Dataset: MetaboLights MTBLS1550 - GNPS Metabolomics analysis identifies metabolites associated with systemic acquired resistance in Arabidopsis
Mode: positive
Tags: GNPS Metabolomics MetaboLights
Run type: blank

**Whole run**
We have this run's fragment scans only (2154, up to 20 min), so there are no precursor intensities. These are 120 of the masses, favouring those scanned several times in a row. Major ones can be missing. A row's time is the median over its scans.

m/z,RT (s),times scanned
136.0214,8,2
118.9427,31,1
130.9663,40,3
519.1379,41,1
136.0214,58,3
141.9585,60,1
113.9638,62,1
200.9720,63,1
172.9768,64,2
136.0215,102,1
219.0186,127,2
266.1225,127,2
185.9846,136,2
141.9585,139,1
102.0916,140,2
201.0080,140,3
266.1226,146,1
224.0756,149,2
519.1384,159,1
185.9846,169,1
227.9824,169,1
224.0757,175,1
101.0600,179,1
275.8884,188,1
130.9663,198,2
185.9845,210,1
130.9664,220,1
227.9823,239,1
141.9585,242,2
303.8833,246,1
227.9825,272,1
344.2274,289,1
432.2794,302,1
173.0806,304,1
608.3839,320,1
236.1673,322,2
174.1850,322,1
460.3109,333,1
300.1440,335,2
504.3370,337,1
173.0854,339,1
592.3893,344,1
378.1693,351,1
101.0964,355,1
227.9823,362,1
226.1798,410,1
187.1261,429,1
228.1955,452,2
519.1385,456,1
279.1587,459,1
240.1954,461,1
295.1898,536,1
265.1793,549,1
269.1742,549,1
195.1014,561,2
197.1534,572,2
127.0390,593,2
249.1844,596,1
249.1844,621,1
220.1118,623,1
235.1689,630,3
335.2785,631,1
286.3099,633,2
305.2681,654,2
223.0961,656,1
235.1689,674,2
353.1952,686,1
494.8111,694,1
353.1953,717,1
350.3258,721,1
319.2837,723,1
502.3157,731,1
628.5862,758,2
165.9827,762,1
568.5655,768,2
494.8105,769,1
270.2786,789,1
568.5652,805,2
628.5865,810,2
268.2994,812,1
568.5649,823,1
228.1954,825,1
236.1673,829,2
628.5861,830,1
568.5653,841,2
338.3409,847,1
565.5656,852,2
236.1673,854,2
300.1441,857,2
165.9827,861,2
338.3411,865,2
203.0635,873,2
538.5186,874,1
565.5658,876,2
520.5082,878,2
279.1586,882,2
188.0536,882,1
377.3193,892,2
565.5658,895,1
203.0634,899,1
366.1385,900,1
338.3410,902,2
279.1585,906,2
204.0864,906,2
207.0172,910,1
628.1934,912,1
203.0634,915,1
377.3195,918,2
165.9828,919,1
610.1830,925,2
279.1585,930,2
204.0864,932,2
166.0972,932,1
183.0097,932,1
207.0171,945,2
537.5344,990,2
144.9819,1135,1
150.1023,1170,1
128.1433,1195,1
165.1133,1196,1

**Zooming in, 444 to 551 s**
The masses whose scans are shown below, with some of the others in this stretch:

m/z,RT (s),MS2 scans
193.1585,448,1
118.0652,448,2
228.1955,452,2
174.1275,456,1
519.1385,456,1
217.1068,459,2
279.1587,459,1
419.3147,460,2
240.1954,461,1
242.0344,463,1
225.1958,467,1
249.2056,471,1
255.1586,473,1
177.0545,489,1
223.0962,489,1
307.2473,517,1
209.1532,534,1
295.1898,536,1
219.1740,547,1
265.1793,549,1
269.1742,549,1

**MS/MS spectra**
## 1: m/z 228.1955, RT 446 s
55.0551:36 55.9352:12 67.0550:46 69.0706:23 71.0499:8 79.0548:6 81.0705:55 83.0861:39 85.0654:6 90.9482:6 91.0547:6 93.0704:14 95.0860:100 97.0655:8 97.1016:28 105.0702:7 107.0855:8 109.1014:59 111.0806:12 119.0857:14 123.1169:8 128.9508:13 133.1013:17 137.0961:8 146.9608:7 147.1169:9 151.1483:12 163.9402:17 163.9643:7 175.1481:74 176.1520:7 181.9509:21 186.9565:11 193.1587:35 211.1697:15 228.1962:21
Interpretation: Composition C13H26NO2+; not identified further.
Peaks: 228.1962 C13H26NO2+ precursor; 211.1697 C13H23O2+ (loss of NH3); 193.1587 C13H21O+ (loss of H2O + NH3); 175.1481 C13H19+ (loss of 2 H2O + NH3); 151.1483 C11H19+ (loss of C2H7NO2); 147.1169 C11H15+; 133.1013 C10H13+; 123.1169 C9H15+; 119.0857 C9H11+; 111.0806 C7H11O+; 109.1014 C8H13+; 107.0855 C8H11+; 105.0702 C8H9+; 97.1016 C7H13+; 97.0655 C6H9O+; 95.0860 C7H11+; 93.0704 C7H9+; 91.0547 C7H7+; 85.0654 C5H9O+; 83.0861 C6H11+; 81.0705 C6H9+; 79.0548 C6H7+; 71.0499 C4H7O+; 69.0706 C5H9+; 67.0550 C5H7+; 55.0551 C4H7+

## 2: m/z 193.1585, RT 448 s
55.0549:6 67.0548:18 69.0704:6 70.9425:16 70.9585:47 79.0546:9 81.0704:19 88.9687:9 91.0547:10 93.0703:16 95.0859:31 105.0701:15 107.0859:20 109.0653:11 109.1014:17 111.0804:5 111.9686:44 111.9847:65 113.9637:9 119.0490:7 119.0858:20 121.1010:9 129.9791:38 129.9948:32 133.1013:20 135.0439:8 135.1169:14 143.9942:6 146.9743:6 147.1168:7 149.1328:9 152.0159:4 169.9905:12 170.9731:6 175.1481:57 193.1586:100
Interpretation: Composition C13H21O+; not identified further. This ion alone may not settle the call.
Peaks: 193.1586 C13H21O+ precursor; 175.1481 C13H19+ (loss of H2O); 149.1328 C11H17+ (loss of C2H4O); 147.1168 C11H15+ (loss of C2H6O); 135.1169 C10H15+ (loss of C3H6O); 133.1013 C10H13+ (loss of C3H8O); 121.1010 C9H13+ (loss of C4H8O); 119.0858 C9H11+ (loss of C4H10O); 111.0804 C7H11O+ (loss of C6H10); 109.1014 C8H13+ (loss of C5H8O); 109.0653 C7H9O+ (loss of C6H12); 107.0859 C8H11+ (loss of C5H10O); 105.0701 C8H9+ (loss of C5H12O); 95.0859 C7H11+ (loss of C6H10O); 93.0703 C7H9+; 91.0547 C7H7+; 81.0704 C6H9+; 79.0546 C6H7+; 69.0704 C5H9+; 67.0548 C5H7+; 55.0549 C4H7+

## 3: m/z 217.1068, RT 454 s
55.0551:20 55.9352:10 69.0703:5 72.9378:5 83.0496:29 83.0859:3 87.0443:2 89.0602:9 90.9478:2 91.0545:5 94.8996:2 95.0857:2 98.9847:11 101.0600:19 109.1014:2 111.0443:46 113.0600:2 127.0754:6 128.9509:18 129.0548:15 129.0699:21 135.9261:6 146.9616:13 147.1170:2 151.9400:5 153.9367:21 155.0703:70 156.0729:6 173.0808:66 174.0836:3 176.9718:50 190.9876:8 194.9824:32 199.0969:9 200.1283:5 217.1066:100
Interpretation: Best ion formula, uncertain: C10H17O5+.
Peaks: 217.1066 C10H17O5+ precursor; 199.0969 C10H15O4+ (loss of H2O); 173.0808 C8H13O4+ (loss of C2H4O); 155.0703 C8H11O3+ (loss of C2H6O2); 129.0548 C6H9O3+ (loss of C4H8O2); 127.0754 C7H11O2+ (loss of C3H6O3); 111.0443 C6H7O2+; 101.0600 C5H9O2+; 91.0545 C7H7+; 89.0602 C4H9O2+; 83.0859 C6H11+; 83.0496 C5H7O+; 69.0703 C5H9+; 55.0551 C4H7+
Ranked candidates: Lactone G (AA-DEG), O=C1CCCCC(=O)OCCOCCO1 as [M+H]+ (44%); bis(2-hydroxyethyl) hexanedioate, O=C(CCCCC(=O)OCCO)OCCO as [M+H-H2O]+ (7%); not listed (49%)

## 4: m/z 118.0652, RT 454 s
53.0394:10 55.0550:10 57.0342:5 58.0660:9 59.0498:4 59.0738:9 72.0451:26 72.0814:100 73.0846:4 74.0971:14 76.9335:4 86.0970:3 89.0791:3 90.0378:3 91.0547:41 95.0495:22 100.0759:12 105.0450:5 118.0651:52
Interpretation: Best ion formula, uncertain: C8H8N+.

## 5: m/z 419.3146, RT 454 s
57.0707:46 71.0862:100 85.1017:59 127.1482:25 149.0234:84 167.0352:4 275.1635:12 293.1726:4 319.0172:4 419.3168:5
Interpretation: C26H43O4+; most likely C26H42O4 as [M+H]+. No structure assigned. Likely class: Benzene and substituted derivatives.
Peaks: 419.3168 C26H43O4+ precursor; 275.1635 C17H23O3+; 149.0234 C8H5O3+; 127.1482 C9H19+; 85.1017 C6H13+; 71.0862 C5H11+; 57.0707 C4H9+

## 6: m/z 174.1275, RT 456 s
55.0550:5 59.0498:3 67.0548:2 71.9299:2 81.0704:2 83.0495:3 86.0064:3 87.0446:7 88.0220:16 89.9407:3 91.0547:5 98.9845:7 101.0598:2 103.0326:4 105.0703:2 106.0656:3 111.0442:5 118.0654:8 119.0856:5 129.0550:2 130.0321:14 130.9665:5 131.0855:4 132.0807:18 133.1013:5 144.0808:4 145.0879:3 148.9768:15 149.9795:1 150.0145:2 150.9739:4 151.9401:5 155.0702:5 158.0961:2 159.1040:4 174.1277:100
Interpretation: C12H16N+; most likely C12H15N as [M+H]+. No structure assigned.

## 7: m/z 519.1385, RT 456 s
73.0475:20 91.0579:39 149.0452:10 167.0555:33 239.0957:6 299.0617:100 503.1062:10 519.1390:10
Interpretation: Likely siloxane background ion.

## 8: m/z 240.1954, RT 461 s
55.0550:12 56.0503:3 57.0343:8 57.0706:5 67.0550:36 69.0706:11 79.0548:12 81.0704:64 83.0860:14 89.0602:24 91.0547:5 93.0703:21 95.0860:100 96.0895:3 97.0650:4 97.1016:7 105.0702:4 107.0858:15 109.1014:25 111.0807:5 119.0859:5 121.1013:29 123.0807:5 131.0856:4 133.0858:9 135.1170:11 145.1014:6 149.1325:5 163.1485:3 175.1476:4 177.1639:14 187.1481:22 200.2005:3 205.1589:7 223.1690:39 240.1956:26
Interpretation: Composition C14H26NO2+; not identified further.
Peaks: 240.1956 C14H26NO2+ precursor; 223.1690 C14H23O2+ (loss of NH3); 205.1589 C14H21O+ (loss of H2O + NH3); 187.1481 C14H19+ (loss of 2 H2O + NH3); 177.1639 C13H21+ (loss of CH5NO2); 149.1325 C11H17+ (loss of C3H9NO2); 145.1014 C11H13+; 135.1170 C10H15+; 131.0856 C10H11+; 123.0807 C8H11O+; 121.1013 C9H13+; 119.0859 C9H11+; 111.0807 C7H11O+; 109.1014 C8H13+; 107.0858 C8H11+; 105.0702 C8H9+; 97.1016 C7H13+; 95.0860 C7H11+; 93.0703 C7H9+; 91.0547 C7H7+; 83.0860 C6H11+; 81.0704 C6H9+; 79.0548 C6H7+; 69.0706 C5H9+; 67.0550 C5H7+; 57.0706 C4H9+; 57.0343 C3H5O+; 55.0550 C4H7+

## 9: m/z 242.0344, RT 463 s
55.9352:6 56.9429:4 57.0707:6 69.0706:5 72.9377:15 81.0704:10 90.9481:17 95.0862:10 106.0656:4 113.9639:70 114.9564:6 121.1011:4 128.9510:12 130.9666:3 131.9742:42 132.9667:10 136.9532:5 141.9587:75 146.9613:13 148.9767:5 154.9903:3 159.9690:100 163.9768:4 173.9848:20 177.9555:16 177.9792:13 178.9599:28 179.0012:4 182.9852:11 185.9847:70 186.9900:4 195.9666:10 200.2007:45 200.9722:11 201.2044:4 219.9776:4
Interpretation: Likely inorganic or metal-containing ion.

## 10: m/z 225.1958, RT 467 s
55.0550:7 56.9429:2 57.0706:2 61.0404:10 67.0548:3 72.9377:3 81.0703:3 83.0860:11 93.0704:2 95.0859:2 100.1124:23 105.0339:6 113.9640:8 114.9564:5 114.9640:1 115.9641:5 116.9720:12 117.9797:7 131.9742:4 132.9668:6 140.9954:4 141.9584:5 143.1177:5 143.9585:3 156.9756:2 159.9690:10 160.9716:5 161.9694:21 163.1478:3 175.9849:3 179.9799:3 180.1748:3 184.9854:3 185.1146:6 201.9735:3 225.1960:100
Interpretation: Tentatively Dicyclohexylurea, O=C(NC1CCCCC1)NC1CCCCC1 (C13H24N2O, [M+H]+).

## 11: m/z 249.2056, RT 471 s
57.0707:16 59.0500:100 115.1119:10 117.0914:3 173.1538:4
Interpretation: C13H29O4+; most likely C13H28O4 as [M+H]+. No structure assigned. Likely class: Organooxygen compounds.
Peaks: 173.1538 C10H21O2+ (loss of C3H8O2); 115.1119 C7H15O+; 59.0500 C3H7O+; 57.0707 C4H9+
Ranked candidates for C13H28O4 [M+H]+: Tri(propylene glycol) butyl ether, CCCCOCC(C)OCC(C)OCC(C)O (11%); 2-[2-(2-butoxypropoxy)propoxy]propan-1-ol, CCCCOC(C)COC(C)COC(C)CO (4%); 3-[3-(3-butoxypropoxy)propoxy]propan-1-ol, CCCCOCCCOCCCOCCCO (3%); not listed (82%)

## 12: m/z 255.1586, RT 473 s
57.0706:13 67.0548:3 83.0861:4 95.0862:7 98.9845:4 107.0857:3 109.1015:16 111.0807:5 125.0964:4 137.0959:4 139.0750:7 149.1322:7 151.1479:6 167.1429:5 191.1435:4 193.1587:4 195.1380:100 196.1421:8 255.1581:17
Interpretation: C14H23O4+; most likely C14H22O4 as [M+H]+. No structure assigned.
Peaks: 255.1581 C14H23O4+ precursor; 195.1380 C12H19O2+ (loss of C2H4O2); 193.1587 C13H21O+ (loss of CH2O3); 191.1435 C13H19O+ (loss of CH2O2 + H2O); 167.1429 C11H19O+ (loss of C3H4O3); 151.1479 C11H19+; 149.1322 C11H17+; 139.0750 C8H11O2+; 137.0959 C9H13O+; 111.0807 C7H11O+; 109.1015 C8H13+; 95.0862 C7H11+; 83.0861 C6H11+; 57.0706 C4H9+

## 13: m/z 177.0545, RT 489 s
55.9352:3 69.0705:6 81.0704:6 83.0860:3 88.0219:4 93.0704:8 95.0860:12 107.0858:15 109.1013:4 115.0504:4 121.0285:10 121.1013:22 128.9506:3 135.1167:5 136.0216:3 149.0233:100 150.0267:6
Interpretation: Composition C10H9O3+; not identified further.
Peaks: 149.0233 C8H5O3+ (loss of C2H4); 121.0285 C7H5O2+ (loss of C3H4O); 93.0704 C7H9+ (loss of C3O3)
Ranked candidates for C10H10O4 [M+H-H2O]+: Monoethyl phthalate, CCOC(=O)c1ccccc1C(=O)O (19%); not listed (81%)

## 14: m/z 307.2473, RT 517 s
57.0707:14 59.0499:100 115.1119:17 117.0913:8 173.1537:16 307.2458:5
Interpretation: C16H35O5+; most likely C16H34O5 as [M+H]+. No structure assigned. Likely class: Organooxygen compounds.
Peaks: 307.2458 C16H35O5+ precursor; 173.1537 C10H21O2+; 117.0913 C6H13O2+; 115.1119 C7H15O+; 59.0499 C3H7O+; 57.0707 C4H9+

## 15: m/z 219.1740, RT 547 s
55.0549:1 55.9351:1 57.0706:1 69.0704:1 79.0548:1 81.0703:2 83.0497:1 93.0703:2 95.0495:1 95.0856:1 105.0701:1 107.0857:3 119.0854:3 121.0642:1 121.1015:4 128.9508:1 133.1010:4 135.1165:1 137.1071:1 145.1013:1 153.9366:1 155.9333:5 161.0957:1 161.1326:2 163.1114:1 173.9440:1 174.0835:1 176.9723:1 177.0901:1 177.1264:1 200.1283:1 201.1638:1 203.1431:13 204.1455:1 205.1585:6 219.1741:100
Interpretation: Composition C15H23O+; not identified further.
Peaks: 219.1741 C15H23O+ precursor; 205.1585 C14H21O+ (loss of CH2); 203.1431 C14H19O+ (loss of CH4); 201.1638 C15H21+ (loss of H2O); 163.1114 C11H15O+ (loss of C4H8); 161.1326 C12H17+ (loss of C3H6O); 161.0957 C11H13O+ (loss of C4H10); 145.1013 C11H13+ (loss of C4H10O); 135.1165 C10H15+ (loss of C5H8O); 133.1010 C10H13+ (loss of C5H10O); 121.1015 C9H13+ (loss of C6H10O); 121.0642 C8H9O+ (loss of C7H14); 119.0854 C9H11+; 107.0857 C8H11+; 105.0701 C8H9+; 95.0856 C7H11+; 95.0495 C6H7O+; 93.0703 C7H9+; 83.0497 C5H7O+; 81.0703 C6H9+; 79.0548 C6H7+; 69.0704 C5H9+; 57.0706 C4H9+; 55.0549 C4H7+
Ranked candidates for C15H24O2 [M+H-H2O]+: 3,5-Di-tert-butyl-4-hydroxybenzyl alcohol, CC(C)(C)c1cc(CO)cc(C(C)(C)C)c1O (24%); 2,6-di-tert-butyl-4-methoxyphenol, COc1cc(C(C)(C)C)c(O)c(C(C)(C)C)c1 (13%); not listed (63%)

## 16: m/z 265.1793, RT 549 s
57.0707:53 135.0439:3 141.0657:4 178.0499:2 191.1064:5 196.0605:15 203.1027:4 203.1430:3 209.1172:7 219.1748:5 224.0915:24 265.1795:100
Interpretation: C16H25O3+; most likely C16H24O3 as [M+H]+. No structure assigned.
Peaks: 265.1795 C16H25O3+ precursor; 219.1748 C15H23O+ (loss of CH2O2); 209.1172 C12H17O3+ (loss of C4H8); 203.1430 C14H19O+ (loss of C2H6O2); 191.1064 C12H15O2+ (loss of C4H10O); 135.0439 C8H7O2+; 57.0707 C4H9+
Ranked candidates for C16H24O3 [M+H]+: 2-(3,5-ditert-butyl-4-hydroxyphenyl)acetic acid, CC(C)(C)c1cc(CC(=O)O)cc(C(C)(C)C)c1O (9%); 1-(3,5-ditert-butyl-4-hydroxyphenyl)-2-hydroxyethanone, CC(C)(C)c1cc(C(=O)CO)cc(C(C)(C)C)c1O (in silico) (3%); not listed (88%)

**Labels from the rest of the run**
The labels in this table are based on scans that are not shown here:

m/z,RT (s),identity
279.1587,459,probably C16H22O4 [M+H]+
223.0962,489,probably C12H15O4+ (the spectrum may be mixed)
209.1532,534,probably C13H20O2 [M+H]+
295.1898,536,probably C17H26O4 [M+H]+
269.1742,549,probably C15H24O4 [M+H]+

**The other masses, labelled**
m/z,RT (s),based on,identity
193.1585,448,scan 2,probably C13H21O+
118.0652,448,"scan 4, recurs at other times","tentatively C8H8N+ (perhaps background, or a peak's tail)"
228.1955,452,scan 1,C13H26NO2+
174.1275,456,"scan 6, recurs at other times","probably C12H15N [M+H]+ (perhaps background, or a peak's tail)"
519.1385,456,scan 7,probably a siloxane background ion
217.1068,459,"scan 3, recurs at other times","tentatively C10H17O5+ (perhaps background, or a peak's tail)"
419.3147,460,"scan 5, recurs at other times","probably C26H42O4 [M+H]+ (perhaps background, or a peak's tail)"
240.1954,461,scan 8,C14H26NO2+
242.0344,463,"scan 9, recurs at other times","probably an inorganic or metal-containing ion (perhaps background, or a peak's tail)"
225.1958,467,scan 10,"tentatively Dicyclohexylurea, C13H24N2O [M+H]+, usually a lab contaminant"
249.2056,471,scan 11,probably C13H28O4 [M+H]+
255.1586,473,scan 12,probably C14H22O4 [M+H]+
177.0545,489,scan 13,C10H9O3+
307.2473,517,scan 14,probably C16H34O5 [M+H]+
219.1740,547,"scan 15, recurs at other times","C15H23O+ (perhaps background, or a peak's tail)"
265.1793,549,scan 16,probably C16H24O3 [M+H]+